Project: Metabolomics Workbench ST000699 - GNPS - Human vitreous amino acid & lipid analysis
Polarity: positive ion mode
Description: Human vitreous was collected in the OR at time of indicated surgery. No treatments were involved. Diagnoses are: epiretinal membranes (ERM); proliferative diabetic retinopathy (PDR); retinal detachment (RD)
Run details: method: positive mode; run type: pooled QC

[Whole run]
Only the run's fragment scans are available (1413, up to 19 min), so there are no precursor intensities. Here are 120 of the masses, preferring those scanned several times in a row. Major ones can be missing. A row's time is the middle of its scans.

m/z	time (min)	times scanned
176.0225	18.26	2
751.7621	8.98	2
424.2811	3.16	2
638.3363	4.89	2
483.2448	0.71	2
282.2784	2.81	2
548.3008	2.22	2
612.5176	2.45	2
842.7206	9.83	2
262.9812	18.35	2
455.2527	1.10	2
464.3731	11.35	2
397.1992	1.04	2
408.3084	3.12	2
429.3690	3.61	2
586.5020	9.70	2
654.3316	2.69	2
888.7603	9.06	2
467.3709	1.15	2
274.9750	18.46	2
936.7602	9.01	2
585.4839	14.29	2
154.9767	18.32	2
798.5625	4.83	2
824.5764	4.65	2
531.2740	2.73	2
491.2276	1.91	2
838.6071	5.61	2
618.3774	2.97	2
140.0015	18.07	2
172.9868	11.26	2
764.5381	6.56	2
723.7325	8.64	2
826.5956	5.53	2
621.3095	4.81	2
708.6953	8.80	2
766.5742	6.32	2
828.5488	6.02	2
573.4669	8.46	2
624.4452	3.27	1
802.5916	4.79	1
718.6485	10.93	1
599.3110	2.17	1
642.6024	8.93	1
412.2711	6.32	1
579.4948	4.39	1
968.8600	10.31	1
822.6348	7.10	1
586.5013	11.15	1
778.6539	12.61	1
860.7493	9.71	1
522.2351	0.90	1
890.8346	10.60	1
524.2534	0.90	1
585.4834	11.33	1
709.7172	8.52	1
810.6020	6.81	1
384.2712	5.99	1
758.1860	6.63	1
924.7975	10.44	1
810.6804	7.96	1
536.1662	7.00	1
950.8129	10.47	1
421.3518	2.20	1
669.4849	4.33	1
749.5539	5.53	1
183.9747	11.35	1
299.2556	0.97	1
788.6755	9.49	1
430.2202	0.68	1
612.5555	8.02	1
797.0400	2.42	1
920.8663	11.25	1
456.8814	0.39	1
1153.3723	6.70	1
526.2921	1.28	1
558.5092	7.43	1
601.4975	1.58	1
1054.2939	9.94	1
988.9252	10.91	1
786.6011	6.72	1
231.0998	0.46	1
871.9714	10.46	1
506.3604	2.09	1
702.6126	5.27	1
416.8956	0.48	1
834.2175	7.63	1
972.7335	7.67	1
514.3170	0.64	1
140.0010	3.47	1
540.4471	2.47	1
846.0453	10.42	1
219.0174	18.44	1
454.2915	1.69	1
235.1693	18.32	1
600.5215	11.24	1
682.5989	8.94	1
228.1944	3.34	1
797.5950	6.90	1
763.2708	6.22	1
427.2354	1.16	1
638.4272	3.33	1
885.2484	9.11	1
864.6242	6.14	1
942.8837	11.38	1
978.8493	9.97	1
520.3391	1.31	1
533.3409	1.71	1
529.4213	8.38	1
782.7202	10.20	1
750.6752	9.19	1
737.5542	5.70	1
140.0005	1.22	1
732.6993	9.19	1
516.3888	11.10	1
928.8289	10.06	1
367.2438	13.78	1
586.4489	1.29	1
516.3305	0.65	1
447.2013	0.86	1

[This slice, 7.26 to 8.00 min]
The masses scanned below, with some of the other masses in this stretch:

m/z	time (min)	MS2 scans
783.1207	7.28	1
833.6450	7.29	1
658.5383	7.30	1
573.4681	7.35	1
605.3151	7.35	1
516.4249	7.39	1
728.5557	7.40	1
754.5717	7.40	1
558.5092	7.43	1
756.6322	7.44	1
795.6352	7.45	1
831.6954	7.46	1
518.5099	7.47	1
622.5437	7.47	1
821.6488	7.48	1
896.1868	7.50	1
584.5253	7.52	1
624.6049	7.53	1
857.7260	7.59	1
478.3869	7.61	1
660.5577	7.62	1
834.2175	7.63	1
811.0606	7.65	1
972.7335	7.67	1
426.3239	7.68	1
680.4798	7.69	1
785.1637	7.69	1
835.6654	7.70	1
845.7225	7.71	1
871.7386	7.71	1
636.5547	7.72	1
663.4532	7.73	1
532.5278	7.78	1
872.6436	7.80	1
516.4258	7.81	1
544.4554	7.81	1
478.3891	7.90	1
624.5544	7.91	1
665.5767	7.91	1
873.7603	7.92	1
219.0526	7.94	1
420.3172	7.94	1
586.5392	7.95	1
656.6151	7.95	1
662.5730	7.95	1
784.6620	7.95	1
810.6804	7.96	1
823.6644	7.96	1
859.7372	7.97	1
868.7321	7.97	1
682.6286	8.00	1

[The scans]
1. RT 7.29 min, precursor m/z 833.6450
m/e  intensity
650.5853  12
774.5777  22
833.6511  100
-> [M+Na]+ of SM 42:3;O2, C47H91N2O6P.
Assigned peaks:
  774.5777 C44H82NNaO6P+ (C3H9N lost)
  833.6511 C47H91N2NaO6P+ (precursor)

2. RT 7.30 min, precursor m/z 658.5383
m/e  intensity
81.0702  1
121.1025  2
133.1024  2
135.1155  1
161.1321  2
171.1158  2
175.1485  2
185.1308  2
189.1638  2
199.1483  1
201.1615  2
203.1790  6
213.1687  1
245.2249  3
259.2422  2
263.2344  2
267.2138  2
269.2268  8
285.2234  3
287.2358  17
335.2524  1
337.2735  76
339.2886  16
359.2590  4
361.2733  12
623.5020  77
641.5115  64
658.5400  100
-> Level 3: DG 18:2_20:4 | C41H68O5 | [M+NH4]+. Double-bond positions are not determined.
Assigned peaks:
  203.1790 C15H23+
  269.2268 C20H29+
  287.2358 C20H31O+
  337.2735 C21H37O3+
  339.2886 C21H39O3+
  359.2590 C23H35O3+
  361.2733 C23H37O3+
  623.5020 C41H67O4+ (H2O + NH3 lost)
  641.5115 C41H69O5+ (NH3 lost)
  658.5400 C41H72NO5+ (precursor)

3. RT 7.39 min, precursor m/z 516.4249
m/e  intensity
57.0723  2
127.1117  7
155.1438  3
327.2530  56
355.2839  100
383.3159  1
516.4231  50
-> Ion C29H58NO6+, likely [M+NH4]+ of C29H54O6; structure open.
Assigned peaks:
  127.1117 C8H15O+
  327.2530 C19H35O4+
  355.2839 C21H39O4+
  516.4231 C29H58NO6+ (precursor)

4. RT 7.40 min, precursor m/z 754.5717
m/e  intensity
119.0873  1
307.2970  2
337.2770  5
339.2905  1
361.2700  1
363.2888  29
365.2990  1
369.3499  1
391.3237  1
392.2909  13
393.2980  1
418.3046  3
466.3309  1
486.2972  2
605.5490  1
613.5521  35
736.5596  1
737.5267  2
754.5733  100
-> A weak lead: PE O-38:4, C43H80NO7P, [M+H]+.
Assigned peaks:
  363.2888 C23H39O3+
  392.2909 C20H43NO4P+
  486.2972 C25H45NO6P+
  613.5521 C41H73O3+
  754.5733 C43H81NO7P+ (precursor)

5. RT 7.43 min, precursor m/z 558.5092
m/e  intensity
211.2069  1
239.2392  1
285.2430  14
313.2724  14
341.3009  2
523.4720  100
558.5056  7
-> Ion formula probably C33H68NO5+.
Assigned peaks:
  285.2430 C17H33O3+
  313.2724 C19H37O3+
  523.4720 C33H63O4+ (H2O + NH3 lost)
  558.5056 C33H68NO5+ (precursor)

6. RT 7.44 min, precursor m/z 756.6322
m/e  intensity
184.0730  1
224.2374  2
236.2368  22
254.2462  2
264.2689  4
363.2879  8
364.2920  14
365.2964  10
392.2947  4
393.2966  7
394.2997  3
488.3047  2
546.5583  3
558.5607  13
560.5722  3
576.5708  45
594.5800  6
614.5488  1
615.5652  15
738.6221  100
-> Ion C44H86NO8+, likely [M+H]+ of C44H85NO8; structure open.
Assigned peaks:
  236.2368 C16H30N+
  264.2689 C18H34N+
  363.2879 C23H39O3+
  558.5607 C38H72NO+
  576.5708 C38H74NO2+
  594.5800 C38H76NO3+
  738.6221 C44H84NO7+ (H2O lost)

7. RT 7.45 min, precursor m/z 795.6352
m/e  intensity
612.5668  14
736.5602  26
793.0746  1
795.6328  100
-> Ion C44H89N2NaO6P+, likely [M+Na]+ of C44H89N2O6P; structure open.
Assigned peaks:
  736.5602 C41H80NNaO6P+ (C3H9N lost)
  795.6328 C44H89N2NaO6P+ (precursor)

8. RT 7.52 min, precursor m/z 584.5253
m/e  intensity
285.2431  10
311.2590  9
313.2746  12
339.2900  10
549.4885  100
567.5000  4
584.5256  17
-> Ion C35H70NO5+, likely [M+NH4]+ of C35H66O5; structure open.
Assigned peaks:
  285.2431 C17H33O3+
  311.2590 C19H35O3+
  313.2746 C19H37O3+
  339.2900 C21H39O3+
  549.4885 C35H65O4+ (H2O + NH3 lost)
  567.5000 C35H67O5+ (NH3 lost)
  584.5256 C35H70NO5+ (precursor)

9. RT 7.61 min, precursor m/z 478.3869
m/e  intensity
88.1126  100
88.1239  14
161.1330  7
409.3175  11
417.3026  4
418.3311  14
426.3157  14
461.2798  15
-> By mass alone: 161.1330 C12H17+, 88.1126 C5H14N+. Tentative formulas, best first: C29H52NO4+, score 0.33. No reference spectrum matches.

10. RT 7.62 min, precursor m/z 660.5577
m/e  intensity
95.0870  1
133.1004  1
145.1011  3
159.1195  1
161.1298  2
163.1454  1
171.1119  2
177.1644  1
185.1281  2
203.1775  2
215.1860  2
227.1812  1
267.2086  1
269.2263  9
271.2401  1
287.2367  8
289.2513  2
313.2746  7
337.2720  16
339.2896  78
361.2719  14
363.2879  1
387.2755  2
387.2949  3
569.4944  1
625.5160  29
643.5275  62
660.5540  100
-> DG 18:1_20:4, C41H70O5, [M+NH4]+; diacylglycerol by its class-specific fragments.
Assigned peaks:
  269.2263 C20H29+
  287.2367 C20H31O+
  313.2746 C19H37O3+
  337.2720 C21H37O3+
  339.2896 C21H39O3+
  361.2719 C23H37O3+
  625.5160 C41H69O4+ (H2O + NH3 lost)
  643.5275 C41H71O5+ (NH3 lost)
  660.5540 C41H74NO5+ (precursor)

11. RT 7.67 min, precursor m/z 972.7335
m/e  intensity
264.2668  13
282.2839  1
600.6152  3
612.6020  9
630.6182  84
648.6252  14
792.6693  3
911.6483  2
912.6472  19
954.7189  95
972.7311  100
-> A weak lead: Hex2Cer 42:2;O2, C54H101NO13, [M+H]+.
Assigned peaks:
  630.6182 C42H80NO2+
  648.6252 C42H82NO3+
  954.7189 C54H100NO12+ (H2O lost)
  972.7311 C54H102NO13+ (precursor)

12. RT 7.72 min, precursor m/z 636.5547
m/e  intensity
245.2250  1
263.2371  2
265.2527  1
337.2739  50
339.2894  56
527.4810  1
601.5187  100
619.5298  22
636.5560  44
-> [M+NH4]+ of DG 18:1_18:2, C39H70O5 (rule-based lipid annotation). Chain lengths come from the fragments; sn-positions and double-bond positions are open.
Assigned peaks:
  337.2739 C21H37O3+
  339.2894 C21H39O3+
  601.5187 C39H69O4+ (H2O + NH3 lost)
  619.5298 C39H71O5+ (NH3 lost)
  636.5560 C39H74NO5+ (precursor)

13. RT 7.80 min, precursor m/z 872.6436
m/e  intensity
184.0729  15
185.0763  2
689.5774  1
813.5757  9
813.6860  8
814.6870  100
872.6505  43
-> Ion formula C50H92NNaO7P+; adduct and structure open. Some main peaks are unassigned, so the spectrum may be mixed.

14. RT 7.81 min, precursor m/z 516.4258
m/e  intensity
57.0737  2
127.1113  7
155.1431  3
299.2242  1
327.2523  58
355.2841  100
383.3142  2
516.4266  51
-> Ion formula C29H58NO6+; adduct and structure open.
Assigned peaks:
  127.1113 C8H15O+
  327.2523 C19H35O4+
  355.2841 C21H39O4+
  516.4266 C29H58NO6+ (precursor)

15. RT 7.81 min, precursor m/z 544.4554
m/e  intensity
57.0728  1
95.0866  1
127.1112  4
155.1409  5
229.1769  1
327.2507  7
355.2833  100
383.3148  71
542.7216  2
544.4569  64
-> Ion C31H62NO6+, likely [M+NH4]+ of C31H58O6; structure open.
Assigned peaks:
  355.2833 C21H39O4+
  383.3148 C23H43O4+
  544.4569 C31H62NO6+ (precursor)

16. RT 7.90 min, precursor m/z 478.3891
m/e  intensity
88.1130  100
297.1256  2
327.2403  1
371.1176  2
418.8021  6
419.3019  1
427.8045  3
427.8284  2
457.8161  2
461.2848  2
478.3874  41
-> Ion formula C29H52NO4+; adduct and structure open.
Assigned peaks:
  88.1130 C5H14N+
  478.3874 C29H52NO4+ (precursor)

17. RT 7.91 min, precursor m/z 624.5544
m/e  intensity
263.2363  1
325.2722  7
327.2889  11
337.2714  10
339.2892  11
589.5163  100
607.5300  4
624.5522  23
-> Ion C38H74NO5+, likely [M+NH4]+ of C38H70O5; structure open.
Assigned peaks:
  325.2722 C20H37O3+
  327.2889 C20H39O3+
  339.2892 C21H39O3+
  589.5163 C38H69O4+ (H2O + NH3 lost)
  624.5522 C38H74NO5+ (precursor)

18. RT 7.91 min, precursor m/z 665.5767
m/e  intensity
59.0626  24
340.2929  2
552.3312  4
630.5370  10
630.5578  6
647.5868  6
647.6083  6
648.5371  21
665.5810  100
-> Ion formula probably C40H77N2O5+. Another ion of the same compound would help confirm this.

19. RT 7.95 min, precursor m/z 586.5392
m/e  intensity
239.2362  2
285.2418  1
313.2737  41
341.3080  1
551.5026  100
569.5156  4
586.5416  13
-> DG 16:0_16:0, C35H68O5, [M+NH4]+; diacylglycerol by its class-specific fragments.
Assigned peaks:
  313.2737 C19H37O3+
  551.5026 C35H67O4+ (H2O + NH3 lost)
  586.5416 C35H72NO5+ (precursor)

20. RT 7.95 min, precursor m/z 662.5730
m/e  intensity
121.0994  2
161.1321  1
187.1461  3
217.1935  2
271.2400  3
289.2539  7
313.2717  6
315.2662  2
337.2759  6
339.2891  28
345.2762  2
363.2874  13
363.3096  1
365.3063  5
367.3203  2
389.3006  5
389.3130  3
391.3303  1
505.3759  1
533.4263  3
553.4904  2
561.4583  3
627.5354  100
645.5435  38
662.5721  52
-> DG 38:4, C41H72O5, [M+NH4]+; diacylglycerol by its class-specific fragments.
Assigned peaks:
  289.2539 C20H33O+
  337.2759 C21H37O3+
  339.2891 C21H39O3+
  363.2874 C23H39O3+
  365.3063 C23H41O3+
  627.5354 C41H71O4+ (H2O + NH3 lost)
  645.5435 C41H73O5+ (NH3 lost)
  662.5721 C41H76NO5+ (precursor)

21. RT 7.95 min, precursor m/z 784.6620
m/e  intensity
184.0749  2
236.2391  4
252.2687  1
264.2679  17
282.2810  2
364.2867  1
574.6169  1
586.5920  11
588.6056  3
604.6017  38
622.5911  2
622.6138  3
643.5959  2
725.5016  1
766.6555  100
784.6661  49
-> Ion C46H90NO8+, likely [M+H]+ of C46H89NO8; structure open.
Assigned peaks:
  264.2679 C18H34N+
  586.5920 C40H76NO+
  604.6017 C40H78NO2+
  766.6555 C46H88NO7+ (H2O lost)
  784.6661 C46H90NO8+ (precursor)

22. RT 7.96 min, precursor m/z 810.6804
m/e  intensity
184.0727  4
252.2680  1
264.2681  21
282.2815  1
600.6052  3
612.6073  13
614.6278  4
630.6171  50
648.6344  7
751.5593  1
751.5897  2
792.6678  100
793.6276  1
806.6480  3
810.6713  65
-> Level 3: C48H91NO8 | [M+H]+ | HexCer 18:1;O2/24:1 or isomer.
Assigned peaks:
  252.2680 C17H34N+
  264.2681 C18H34N+
  282.2815 C18H36NO+
  600.6052 C41H78NO+
  612.6073 C42H78NO+
  630.6171 C42H80NO2+
  792.6678 C48H90NO7+ (H2O lost)

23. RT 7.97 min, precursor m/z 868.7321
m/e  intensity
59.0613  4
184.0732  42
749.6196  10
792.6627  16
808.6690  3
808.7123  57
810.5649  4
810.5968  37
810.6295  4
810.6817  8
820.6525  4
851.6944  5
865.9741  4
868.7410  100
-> Losses from the precursor: C2H4O2 to 808.7123. By mass alone: 59.0613 C2H7N2+. No confident formula. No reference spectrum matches.

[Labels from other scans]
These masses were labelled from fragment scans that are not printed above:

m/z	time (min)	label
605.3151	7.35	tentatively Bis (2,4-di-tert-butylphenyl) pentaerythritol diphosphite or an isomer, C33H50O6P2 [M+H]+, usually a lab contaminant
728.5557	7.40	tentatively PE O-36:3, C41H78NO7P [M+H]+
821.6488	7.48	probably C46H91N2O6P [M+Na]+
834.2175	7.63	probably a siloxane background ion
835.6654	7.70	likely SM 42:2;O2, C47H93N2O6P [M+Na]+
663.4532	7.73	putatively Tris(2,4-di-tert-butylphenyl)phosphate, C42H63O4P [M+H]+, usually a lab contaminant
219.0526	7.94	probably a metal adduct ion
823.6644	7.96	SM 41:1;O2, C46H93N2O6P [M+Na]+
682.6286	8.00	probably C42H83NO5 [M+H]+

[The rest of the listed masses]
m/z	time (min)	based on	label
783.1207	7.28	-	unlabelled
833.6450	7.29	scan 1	SM 42:3;O2, C47H91N2O6P [M+Na]+
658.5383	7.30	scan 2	DG 18:2_20:4, C41H68O5 [M+NH4]+
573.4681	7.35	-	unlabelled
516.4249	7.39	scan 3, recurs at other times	probably C29H54O6 [M+NH4]+ (perhaps background, or a peak's tail)
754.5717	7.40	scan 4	tentatively PE O-38:4, C43H80NO7P [M+H]+
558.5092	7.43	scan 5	tentatively C33H68NO5+
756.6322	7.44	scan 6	probably C44H85NO8 [M+H]+
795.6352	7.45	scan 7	probably C44H89N2O6P [M+Na]+
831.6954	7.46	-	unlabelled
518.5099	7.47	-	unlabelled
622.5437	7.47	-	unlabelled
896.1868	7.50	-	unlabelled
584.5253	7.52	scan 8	probably C35H66O5 [M+NH4]+
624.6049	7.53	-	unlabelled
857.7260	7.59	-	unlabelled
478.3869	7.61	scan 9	unlabelled
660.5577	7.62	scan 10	DG 18:1_20:4, C41H70O5 [M+NH4]+
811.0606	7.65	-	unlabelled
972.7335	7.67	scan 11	tentatively Hex2Cer 42:2;O2, C54H101NO13 [M+H]+
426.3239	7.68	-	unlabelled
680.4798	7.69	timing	probably [M+NH4]+ of the molecule that gives 663.4532 (putatively Tris(2,4-di-tert-butylphenyl)phosphate), usually a lab contaminant
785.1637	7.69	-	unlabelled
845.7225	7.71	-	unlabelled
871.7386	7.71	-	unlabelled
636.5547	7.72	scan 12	DG 18:1_18:2, C39H70O5 [M+NH4]+
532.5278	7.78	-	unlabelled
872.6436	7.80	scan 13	probably C50H92NNaO7P+ (the spectrum may be mixed)
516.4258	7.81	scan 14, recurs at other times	C29H58NO6+ (perhaps background, or a peak's tail)
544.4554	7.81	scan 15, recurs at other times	probably C31H58O6 [M+NH4]+ (perhaps background, or a peak's tail)
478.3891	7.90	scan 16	C29H52NO4+
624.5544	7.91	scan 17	probably C38H70O5 [M+NH4]+
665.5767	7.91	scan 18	tentatively C40H77N2O5+
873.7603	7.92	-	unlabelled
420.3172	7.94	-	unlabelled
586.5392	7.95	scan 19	DG 16:0_16:0, C35H68O5 [M+NH4]+
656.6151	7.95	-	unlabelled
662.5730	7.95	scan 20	DG 38:4, C41H72O5 [M+NH4]+
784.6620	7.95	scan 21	probably C46H89NO8 [M+H]+
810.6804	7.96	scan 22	tentatively HexCer 18:1;O2/24:1 or an isomer, C48H91NO8 [M+H]+
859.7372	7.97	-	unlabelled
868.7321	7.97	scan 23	unlabelled

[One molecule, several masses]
- At 7.73 min, 2 masses probably come from one molecule, putatively Tris(2,4-di-tert-butylphenyl)phosphate (C42H63O4P), usually a lab contaminant: 663.4532 [M+H]+ and 680.4798 [M+NH4]+.